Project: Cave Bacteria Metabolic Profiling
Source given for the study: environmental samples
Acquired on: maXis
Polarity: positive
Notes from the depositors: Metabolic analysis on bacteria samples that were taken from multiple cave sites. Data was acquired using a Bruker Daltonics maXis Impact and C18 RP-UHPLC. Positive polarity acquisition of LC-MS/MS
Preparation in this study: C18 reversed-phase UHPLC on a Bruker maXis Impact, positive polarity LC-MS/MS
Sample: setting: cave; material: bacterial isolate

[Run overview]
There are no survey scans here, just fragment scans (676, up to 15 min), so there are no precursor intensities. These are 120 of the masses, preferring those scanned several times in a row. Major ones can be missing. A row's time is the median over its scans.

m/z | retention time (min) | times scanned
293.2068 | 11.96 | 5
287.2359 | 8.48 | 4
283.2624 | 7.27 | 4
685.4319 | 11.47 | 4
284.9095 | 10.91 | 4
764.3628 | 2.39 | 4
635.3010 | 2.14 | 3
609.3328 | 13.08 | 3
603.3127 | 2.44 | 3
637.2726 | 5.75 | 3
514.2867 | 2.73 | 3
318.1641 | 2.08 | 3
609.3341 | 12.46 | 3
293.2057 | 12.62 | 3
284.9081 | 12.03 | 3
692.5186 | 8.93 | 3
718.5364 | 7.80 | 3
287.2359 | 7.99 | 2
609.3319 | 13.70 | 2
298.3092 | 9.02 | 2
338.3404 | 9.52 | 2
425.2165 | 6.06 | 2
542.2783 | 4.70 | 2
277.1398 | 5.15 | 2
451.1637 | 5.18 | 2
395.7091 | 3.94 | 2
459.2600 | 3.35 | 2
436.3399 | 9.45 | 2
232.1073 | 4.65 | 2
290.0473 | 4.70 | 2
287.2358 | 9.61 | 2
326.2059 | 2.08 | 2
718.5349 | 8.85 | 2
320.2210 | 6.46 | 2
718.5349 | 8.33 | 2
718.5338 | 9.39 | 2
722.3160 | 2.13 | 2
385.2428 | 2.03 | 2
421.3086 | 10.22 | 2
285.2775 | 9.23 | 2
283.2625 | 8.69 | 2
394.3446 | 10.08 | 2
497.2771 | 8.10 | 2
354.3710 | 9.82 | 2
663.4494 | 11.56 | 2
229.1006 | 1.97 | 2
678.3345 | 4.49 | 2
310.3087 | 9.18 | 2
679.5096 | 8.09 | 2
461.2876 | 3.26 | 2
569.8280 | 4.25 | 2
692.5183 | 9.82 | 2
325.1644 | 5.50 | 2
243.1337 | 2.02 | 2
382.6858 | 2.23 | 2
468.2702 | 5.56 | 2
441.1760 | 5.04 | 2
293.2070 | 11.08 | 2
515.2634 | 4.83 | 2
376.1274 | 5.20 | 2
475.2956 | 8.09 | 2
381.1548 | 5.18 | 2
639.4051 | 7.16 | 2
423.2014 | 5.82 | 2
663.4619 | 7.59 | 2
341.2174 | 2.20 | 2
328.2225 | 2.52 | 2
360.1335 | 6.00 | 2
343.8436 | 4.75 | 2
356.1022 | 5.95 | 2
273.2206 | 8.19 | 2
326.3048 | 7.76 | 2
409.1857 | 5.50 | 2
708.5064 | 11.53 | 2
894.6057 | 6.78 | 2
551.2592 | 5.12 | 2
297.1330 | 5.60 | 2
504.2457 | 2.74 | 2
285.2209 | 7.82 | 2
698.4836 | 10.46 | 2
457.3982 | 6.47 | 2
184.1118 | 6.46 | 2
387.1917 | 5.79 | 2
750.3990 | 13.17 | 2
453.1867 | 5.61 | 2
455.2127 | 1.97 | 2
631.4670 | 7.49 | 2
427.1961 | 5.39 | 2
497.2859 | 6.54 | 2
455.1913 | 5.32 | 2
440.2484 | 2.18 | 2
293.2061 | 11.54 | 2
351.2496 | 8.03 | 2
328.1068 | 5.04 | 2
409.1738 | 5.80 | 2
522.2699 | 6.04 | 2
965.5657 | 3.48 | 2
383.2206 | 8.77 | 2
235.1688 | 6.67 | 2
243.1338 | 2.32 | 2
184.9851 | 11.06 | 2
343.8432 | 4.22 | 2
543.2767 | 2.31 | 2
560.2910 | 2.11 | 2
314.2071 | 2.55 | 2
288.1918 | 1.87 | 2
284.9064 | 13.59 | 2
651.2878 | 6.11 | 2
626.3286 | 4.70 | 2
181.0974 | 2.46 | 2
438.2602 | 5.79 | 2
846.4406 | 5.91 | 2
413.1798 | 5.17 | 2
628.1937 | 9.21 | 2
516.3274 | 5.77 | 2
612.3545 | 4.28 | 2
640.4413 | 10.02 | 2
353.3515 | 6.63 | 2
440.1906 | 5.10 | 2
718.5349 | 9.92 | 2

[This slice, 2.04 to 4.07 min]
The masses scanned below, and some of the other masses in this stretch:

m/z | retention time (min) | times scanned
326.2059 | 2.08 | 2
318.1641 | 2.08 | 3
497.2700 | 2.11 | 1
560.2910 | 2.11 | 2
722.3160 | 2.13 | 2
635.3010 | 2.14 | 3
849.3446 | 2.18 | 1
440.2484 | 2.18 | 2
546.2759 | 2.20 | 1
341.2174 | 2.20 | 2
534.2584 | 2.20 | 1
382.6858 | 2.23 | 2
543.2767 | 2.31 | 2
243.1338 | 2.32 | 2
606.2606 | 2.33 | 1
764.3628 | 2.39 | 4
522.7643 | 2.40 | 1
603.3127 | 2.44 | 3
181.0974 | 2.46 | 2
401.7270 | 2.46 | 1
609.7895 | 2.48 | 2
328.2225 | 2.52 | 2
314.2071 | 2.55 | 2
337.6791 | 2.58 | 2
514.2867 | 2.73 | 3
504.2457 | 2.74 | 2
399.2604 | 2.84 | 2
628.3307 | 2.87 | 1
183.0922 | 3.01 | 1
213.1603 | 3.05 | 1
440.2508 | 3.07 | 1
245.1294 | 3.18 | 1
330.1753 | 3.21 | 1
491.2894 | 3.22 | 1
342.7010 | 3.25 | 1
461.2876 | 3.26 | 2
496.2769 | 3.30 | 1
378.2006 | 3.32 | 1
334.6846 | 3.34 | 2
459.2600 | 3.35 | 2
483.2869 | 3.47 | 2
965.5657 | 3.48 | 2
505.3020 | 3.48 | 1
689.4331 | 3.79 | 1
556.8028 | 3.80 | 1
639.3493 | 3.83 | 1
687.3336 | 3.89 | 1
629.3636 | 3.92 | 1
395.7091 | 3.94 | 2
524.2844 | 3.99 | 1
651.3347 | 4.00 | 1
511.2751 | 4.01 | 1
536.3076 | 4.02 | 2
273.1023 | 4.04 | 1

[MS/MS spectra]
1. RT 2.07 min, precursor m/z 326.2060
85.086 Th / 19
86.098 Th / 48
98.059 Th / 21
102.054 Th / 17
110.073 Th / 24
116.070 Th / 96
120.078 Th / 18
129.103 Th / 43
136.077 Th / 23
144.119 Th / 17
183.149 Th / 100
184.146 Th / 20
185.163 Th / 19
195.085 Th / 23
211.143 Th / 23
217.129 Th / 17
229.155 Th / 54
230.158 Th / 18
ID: Likely formula C16H27N3O4 ([M+H]+, ion C16H28N3O4+). This scan alone may not settle the call. (p = 0.70)

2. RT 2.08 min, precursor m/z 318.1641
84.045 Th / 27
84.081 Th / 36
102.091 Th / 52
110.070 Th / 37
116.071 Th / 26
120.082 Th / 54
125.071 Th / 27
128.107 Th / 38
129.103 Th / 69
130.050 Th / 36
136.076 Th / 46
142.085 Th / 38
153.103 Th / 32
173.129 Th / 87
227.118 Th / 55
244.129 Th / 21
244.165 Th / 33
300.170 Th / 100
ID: Mass differences fit C2H2O3 to 244.165. Likely formula C13H23N3O6 ([M+H]+, ion C13H24N3O6+). This scan alone may not settle the call. (p = 0.70)

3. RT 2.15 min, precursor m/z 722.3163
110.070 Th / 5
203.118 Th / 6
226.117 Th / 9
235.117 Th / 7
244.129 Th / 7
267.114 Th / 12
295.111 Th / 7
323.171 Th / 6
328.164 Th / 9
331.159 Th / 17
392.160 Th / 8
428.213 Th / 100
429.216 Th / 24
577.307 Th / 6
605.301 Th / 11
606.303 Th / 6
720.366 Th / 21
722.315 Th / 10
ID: Likely formula C32H47N7O10S ([M+H]+, ion C32H48N7O10S+). This scan alone may not settle the call. (p = 0.75).
Chance of each structure for C32H47N7O10S [M+H]+:
  0.14 CS(=O)CCC(N)C(=O)NC(Cc1ccccc1)C(=O)N1CCCC1C(=O)N1CCCC1C(=O)NC(CCC(N)=O)C(=O)NC(CO)C(=O)O (in silico)
  0.86 none of these

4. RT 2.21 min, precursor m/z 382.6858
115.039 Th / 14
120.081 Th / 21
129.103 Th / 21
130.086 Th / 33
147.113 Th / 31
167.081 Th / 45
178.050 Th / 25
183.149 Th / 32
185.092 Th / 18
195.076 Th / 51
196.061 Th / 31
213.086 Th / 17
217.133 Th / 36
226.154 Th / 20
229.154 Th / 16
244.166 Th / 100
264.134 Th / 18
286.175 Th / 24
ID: Formula: undetermined. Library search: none.

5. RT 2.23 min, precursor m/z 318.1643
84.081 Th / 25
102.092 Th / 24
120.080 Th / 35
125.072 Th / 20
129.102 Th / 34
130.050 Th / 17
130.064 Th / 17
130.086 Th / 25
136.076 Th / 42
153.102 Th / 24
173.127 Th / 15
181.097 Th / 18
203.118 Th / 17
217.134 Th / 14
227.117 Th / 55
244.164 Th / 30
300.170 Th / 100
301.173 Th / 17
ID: Mass differences fit C2H2O3 to 244.164. Tentative composition C13H24N3O6+. This scan alone may not settle the call. (p = 0.68)

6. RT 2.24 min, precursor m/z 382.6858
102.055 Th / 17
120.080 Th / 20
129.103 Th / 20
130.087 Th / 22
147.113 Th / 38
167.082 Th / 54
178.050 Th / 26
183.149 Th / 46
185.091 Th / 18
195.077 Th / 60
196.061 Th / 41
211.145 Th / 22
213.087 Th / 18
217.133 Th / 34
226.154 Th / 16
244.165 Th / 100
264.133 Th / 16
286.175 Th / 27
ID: Fragments with one fitting formula: 102.055 C4H8NO2+. Formula: undetermined. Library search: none.

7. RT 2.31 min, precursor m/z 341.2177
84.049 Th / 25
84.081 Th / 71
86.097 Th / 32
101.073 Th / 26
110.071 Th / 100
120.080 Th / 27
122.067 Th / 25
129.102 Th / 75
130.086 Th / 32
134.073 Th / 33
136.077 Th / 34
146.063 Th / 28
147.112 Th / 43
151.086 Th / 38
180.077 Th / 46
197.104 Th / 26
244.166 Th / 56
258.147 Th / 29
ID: Likely formula C16H28N4O4 ([M+H]+, ion C16H29N4O4+). This scan alone may not settle the call. (p = 0.70)

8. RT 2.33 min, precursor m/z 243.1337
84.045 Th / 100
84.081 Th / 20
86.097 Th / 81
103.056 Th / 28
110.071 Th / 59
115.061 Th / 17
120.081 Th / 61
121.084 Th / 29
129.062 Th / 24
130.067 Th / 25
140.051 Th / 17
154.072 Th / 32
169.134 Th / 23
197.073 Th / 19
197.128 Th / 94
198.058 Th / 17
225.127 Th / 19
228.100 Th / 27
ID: Mass differences fit CH2O2 to 197.128, C2H2O3 to 169.134. Assigned ions: 197.128 C10H17N2O2+, 120.081 C8H10N+, 86.097 C5H12N+, 84.045 C4H6NO+. Tentative composition C11H19N2O4+. (p = 0.89)

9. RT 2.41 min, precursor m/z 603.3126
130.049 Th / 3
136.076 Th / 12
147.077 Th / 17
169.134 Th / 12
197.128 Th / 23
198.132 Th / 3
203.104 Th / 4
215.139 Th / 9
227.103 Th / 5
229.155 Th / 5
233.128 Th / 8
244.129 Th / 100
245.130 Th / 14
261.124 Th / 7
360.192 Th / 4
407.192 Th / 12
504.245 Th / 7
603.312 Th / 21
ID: Likely CC(C)C(N)C(=O)N1CCCC1C(=O)NC(Cc1ccc(O)cc1)C(=O)N1CCCC1C(=O)NC(CCC(N)=O)C(=O)O or a close isomer (C29H42N6O8, [M+H]+). (p = 0.78) Likely class: Polypeptides.

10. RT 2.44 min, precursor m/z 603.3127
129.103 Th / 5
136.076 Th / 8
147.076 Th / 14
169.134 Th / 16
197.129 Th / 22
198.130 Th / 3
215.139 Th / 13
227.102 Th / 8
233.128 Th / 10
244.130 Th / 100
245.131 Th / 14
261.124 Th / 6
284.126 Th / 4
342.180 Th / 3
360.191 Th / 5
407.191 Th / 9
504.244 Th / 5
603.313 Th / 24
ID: Likely CC(C)C(N)C(=O)N1CCCC1C(=O)NC(Cc1ccc(O)cc1)C(=O)N1CCCC1C(=O)NC(CCC(N)=O)C(=O)O or a close isomer (C29H42N6O8, [M+H]+). (p = 0.76) Likely class: Polypeptides.

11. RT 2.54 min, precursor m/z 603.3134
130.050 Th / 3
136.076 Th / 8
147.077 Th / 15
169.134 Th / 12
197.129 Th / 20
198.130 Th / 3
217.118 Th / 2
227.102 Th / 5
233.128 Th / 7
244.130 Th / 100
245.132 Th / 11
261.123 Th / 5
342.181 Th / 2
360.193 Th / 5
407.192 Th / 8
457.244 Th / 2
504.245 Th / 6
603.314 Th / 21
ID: Likely CC(C)C(N)C(=O)N1CCCC1C(=O)NC(Cc1ccc(O)cc1)C(=O)N1CCCC1C(=O)NC(CCC(N)=O)C(=O)O or a close isomer (C29H42N6O8, [M+H]+). (p = 0.78) Likely class: Polypeptides.

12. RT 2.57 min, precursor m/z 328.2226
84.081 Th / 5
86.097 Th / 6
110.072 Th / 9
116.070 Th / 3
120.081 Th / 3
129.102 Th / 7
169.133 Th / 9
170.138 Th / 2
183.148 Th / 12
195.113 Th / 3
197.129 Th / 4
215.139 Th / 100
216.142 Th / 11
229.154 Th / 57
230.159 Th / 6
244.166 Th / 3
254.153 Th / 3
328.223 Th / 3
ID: Peaks explained: 229.154 C11H21N2O3+, 215.139 C10H19N2O3+, 183.148 C10H19N2O+. Likely formula C16H29N3O4 ([M+H]+, ion C16H30N3O4+). (p = 0.96).
Chance of each structure for C16H29N3O4 [M+H]+:
  0.28 Ile-Pro-Val, CCC(C)C(N)C(=O)N1CCCC1C(=O)NC(C(=O)O)C(C)C
  0.14 Leu-Pro-Val, CC(C)CC(N)C(=O)N1CCCC1C(=O)NC(C(=O)O)C(C)C
  0.08 Diprotin B, CC(C)CC(NC(=O)C1CCCN1C(=O)C(N)C(C)C)C(=O)O
  0.06 CCC(C)C(NC(=O)C1CCCN1C(=O)C(N)C(C)C)C(=O)O
  0.44 none of these

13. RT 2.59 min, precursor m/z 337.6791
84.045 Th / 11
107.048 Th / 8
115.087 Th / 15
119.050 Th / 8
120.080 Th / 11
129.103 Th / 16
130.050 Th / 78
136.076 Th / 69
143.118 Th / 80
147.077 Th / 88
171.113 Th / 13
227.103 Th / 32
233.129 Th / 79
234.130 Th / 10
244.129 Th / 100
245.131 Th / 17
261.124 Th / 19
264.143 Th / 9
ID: Fragments with one fitting formula: 115.087 C5H11N2O+, 84.045 C4H6NO+. Formula: undetermined. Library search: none.

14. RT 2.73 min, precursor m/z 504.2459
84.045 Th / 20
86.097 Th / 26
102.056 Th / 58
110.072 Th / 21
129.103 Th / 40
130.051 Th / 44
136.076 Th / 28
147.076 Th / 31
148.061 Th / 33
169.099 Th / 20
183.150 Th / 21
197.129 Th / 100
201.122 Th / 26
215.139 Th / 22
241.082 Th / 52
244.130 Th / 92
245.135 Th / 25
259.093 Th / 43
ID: Fragments with one fitting formula: 102.056 C4H8NO2+, 86.097 C5H12N+. Formula: undetermined. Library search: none.

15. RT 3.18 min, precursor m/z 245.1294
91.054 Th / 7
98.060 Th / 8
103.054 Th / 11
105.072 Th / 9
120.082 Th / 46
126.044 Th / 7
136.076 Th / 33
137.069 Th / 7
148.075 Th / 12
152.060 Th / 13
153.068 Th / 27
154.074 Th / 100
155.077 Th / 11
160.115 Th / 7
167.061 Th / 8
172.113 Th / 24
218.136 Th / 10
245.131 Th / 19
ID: Assigned ions: 136.076 C8H10NO+, 120.082 C8H10N+. Tentatively cyclo(L-Phe-D-Pro), O=C1NC(Cc2ccccc2)C(=O)N2CCCC12 or a related isomer (C14H16N2O2, [M+H]+). (p = 0.56)

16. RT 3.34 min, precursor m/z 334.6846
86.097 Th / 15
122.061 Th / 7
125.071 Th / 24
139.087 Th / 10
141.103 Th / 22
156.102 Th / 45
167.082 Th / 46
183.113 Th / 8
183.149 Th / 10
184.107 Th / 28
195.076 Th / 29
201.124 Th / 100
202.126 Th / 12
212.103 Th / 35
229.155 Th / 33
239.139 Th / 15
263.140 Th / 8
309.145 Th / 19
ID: Fragments with one fitting formula: 86.097 C5H12N+. Formula: undetermined. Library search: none.

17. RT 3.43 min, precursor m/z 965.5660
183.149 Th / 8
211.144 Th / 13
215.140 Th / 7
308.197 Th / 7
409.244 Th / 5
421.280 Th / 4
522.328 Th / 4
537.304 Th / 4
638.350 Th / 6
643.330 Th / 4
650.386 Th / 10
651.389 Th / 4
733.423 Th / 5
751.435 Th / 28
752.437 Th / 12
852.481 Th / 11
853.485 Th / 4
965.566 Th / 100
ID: Likely formula C45H76N10O13 ([M+H]+, ion C45H77N10O13+). (p = 0.85). Likely class: Polypeptides.
Chance of each structure for C45H76N10O13 [M+H]+:
  0.51 CCC(C)C(N)C(=O)N1CCCC1C(=O)N1CCCC1C(=O)NC(CC(C)C)C(=O)NC(C(=O)NC(CCC(N)=O)C(=O)NC(C(=O)N1CCCC1C(=O)NC(C(=O)O)C(C)C)C(C)O)C(C)O
  0.49 none of these

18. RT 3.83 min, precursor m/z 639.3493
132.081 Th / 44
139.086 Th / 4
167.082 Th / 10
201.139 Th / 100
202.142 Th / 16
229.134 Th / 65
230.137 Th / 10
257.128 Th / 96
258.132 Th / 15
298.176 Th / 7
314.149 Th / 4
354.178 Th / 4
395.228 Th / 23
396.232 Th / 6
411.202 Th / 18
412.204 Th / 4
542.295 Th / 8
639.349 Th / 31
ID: Likely formula C33H46N6O7 ([M+H]+, ion C33H47N6O7+). (p = 0.80)

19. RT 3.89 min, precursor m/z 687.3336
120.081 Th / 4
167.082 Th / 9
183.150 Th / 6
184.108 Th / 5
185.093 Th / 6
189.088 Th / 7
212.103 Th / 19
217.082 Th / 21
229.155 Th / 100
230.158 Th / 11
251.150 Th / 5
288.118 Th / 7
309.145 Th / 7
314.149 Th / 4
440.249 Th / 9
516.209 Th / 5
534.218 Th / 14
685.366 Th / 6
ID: Formula: undetermined. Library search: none.

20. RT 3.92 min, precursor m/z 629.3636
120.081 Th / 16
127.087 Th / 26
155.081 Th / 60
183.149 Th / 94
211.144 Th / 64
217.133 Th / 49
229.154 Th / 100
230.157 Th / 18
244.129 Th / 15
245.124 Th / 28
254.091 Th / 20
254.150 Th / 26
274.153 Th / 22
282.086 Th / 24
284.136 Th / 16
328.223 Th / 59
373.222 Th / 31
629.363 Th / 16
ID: Assigned product ions: 229.154 C11H21N2O3+, 211.144 C11H19N2O2+, 183.149 C10H19N2O+. Tentatively CCC(C)C(NC(=O)C1CCCN1C(=O)C(Cc1ccccc1)NC(=O)C1CCCN1C(=O)CN)C(=O)NC(C(=O)O)C(C)C or a related isomer (C32H48N6O7, [M+H]+). (p = 0.51). Likely class: Polypeptides.
Chance of each structure for C32H48N6O7 [M+H]+:
  0.33 CCC(C)C(NC(=O)C1CCCN1C(=O)C(Cc1ccccc1)NC(=O)C1CCCN1C(=O)CN)C(=O)NC(C(=O)O)C(C)C
  0.04 CC(C)CC(NC(=O)C1CCCN1C(=O)C(Cc1ccccc1)NC(=O)C1CCCN1C(=O)CN)C(=O)NC(C(=O)O)C(C)C (in silico)
  0.63 none of these

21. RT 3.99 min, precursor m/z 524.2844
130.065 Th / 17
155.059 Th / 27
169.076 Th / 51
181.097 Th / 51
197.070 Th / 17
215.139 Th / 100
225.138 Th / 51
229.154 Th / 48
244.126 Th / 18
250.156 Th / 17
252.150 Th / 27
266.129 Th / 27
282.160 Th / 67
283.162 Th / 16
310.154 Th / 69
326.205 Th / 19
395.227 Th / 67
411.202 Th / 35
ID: Formula: undetermined. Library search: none.

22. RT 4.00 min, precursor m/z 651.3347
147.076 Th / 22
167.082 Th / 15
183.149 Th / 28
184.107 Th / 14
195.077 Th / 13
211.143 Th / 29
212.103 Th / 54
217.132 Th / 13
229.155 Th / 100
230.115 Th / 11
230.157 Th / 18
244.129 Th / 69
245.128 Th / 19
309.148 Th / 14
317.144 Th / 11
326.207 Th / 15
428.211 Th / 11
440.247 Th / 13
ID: Likely formula C30H46N6O10 ([M+H]+, ion C30H47N6O10+). This scan alone may not settle the call. (p = 0.89)

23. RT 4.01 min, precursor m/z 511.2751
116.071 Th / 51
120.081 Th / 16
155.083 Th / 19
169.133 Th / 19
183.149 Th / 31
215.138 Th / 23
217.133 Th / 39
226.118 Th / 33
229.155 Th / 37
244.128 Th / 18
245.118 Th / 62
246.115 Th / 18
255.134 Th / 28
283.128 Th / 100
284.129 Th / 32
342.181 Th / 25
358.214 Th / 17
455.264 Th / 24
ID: Likely formula C24H38N4O8 ([M+H]+, ion C24H39N4O8+). This scan alone may not settle the call. (p = 0.73)

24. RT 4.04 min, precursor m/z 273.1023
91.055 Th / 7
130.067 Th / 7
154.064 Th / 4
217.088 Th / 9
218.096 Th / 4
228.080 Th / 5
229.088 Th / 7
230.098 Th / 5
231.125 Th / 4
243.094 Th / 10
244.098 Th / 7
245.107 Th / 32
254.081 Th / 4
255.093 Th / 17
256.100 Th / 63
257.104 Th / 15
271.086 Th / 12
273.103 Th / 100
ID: Mass differences fit H2O to 255.093, CO to 245.107, CH2O to 243.094. Likely formula C18H12N2O ([M+H]+, ion C18H13N2O+). (p = 0.88).
Chance of each structure for C18H12N2O [M+H]+:
  0.34 5,7-dihydroindolo[2,3-b]carbazol-6-ol, Oc1c2[nH]c3ccccc3c2cc2c1[nH]c1ccccc12
  0.08 3-(quinolin-4-ylmethylidene)-1H-indol-2-one, O=C1Nc2ccccc2C1=Cc1ccnc2ccccc12
  0.58 none of these

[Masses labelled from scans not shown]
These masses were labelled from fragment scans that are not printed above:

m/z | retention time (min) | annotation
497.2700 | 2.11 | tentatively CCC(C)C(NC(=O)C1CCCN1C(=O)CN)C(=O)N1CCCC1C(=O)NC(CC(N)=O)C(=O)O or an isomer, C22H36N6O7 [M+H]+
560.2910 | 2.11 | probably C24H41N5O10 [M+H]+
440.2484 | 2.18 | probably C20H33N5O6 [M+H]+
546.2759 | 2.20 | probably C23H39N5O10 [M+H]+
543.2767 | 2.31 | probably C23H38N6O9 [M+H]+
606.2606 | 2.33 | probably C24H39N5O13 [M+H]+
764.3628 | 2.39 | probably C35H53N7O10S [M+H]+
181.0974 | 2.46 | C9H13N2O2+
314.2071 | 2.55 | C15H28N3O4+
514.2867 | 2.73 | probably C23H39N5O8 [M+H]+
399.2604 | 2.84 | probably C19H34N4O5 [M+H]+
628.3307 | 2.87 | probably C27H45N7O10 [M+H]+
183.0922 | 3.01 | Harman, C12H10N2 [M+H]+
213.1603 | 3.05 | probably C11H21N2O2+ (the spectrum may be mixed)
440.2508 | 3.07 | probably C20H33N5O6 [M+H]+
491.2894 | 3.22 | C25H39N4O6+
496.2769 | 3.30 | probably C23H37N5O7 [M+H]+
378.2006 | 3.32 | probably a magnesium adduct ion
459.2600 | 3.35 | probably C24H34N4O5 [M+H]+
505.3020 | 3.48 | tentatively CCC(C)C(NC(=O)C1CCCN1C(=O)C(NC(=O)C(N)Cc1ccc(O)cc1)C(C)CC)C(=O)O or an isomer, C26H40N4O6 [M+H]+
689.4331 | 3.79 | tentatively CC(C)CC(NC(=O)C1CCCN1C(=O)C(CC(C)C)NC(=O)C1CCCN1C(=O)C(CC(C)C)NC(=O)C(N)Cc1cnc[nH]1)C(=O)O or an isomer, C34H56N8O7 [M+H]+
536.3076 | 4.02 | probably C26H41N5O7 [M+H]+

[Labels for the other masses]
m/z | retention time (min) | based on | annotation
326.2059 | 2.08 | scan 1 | probably C16H27N3O4 [M+H]+
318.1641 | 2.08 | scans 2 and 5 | probably C13H23N3O6 [M+H]+
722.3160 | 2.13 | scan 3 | probably C32H47N7O10S [M+H]+
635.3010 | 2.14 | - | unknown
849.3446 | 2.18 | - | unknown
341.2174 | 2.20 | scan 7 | probably C16H28N4O4 [M+H]+
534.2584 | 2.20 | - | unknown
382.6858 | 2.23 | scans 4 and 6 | unknown
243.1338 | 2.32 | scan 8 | tentatively C11H19N2O4+
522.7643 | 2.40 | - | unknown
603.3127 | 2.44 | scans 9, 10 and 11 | likely CC(C)C(N)C(=O)N1CCCC1C(=O)NC(Cc1ccc(O)cc1)C(=O)N1CCCC1C(=O)NC(CCC(N)=O)C(=O)O or an isomer, C29H42N6O8 [M+H]+
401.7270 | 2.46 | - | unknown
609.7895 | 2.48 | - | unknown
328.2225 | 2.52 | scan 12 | probably C16H29N3O4 [M+H]+
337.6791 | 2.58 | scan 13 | unknown
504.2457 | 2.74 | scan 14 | unknown
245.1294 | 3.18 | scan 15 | tentatively cyclo(L-Phe-D-Pro) or an isomer, C14H16N2O2 [M+H]+
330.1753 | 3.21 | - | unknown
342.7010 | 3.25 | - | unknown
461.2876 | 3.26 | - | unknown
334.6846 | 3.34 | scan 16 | unknown
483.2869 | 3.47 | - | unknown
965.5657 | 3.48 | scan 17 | probably C45H76N10O13 [M+H]+
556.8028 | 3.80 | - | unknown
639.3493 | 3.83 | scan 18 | probably C33H46N6O7 [M+H]+
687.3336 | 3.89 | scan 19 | unknown
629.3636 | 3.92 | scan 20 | tentatively CCC(C)C(NC(=O)C1CCCN1C(=O)C(Cc1ccccc1)NC(=O)C1CCCN1C(=O)CN)C(=O)NC(C(=O)O)C(C)C or an isomer, C32H48N6O7 [M+H]+
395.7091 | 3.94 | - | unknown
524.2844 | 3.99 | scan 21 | unknown
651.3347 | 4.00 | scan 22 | probably C30H46N6O10 [M+H]+
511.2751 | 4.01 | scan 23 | probably C24H38N4O8 [M+H]+
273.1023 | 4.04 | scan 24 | probably C18H12N2O [M+H]+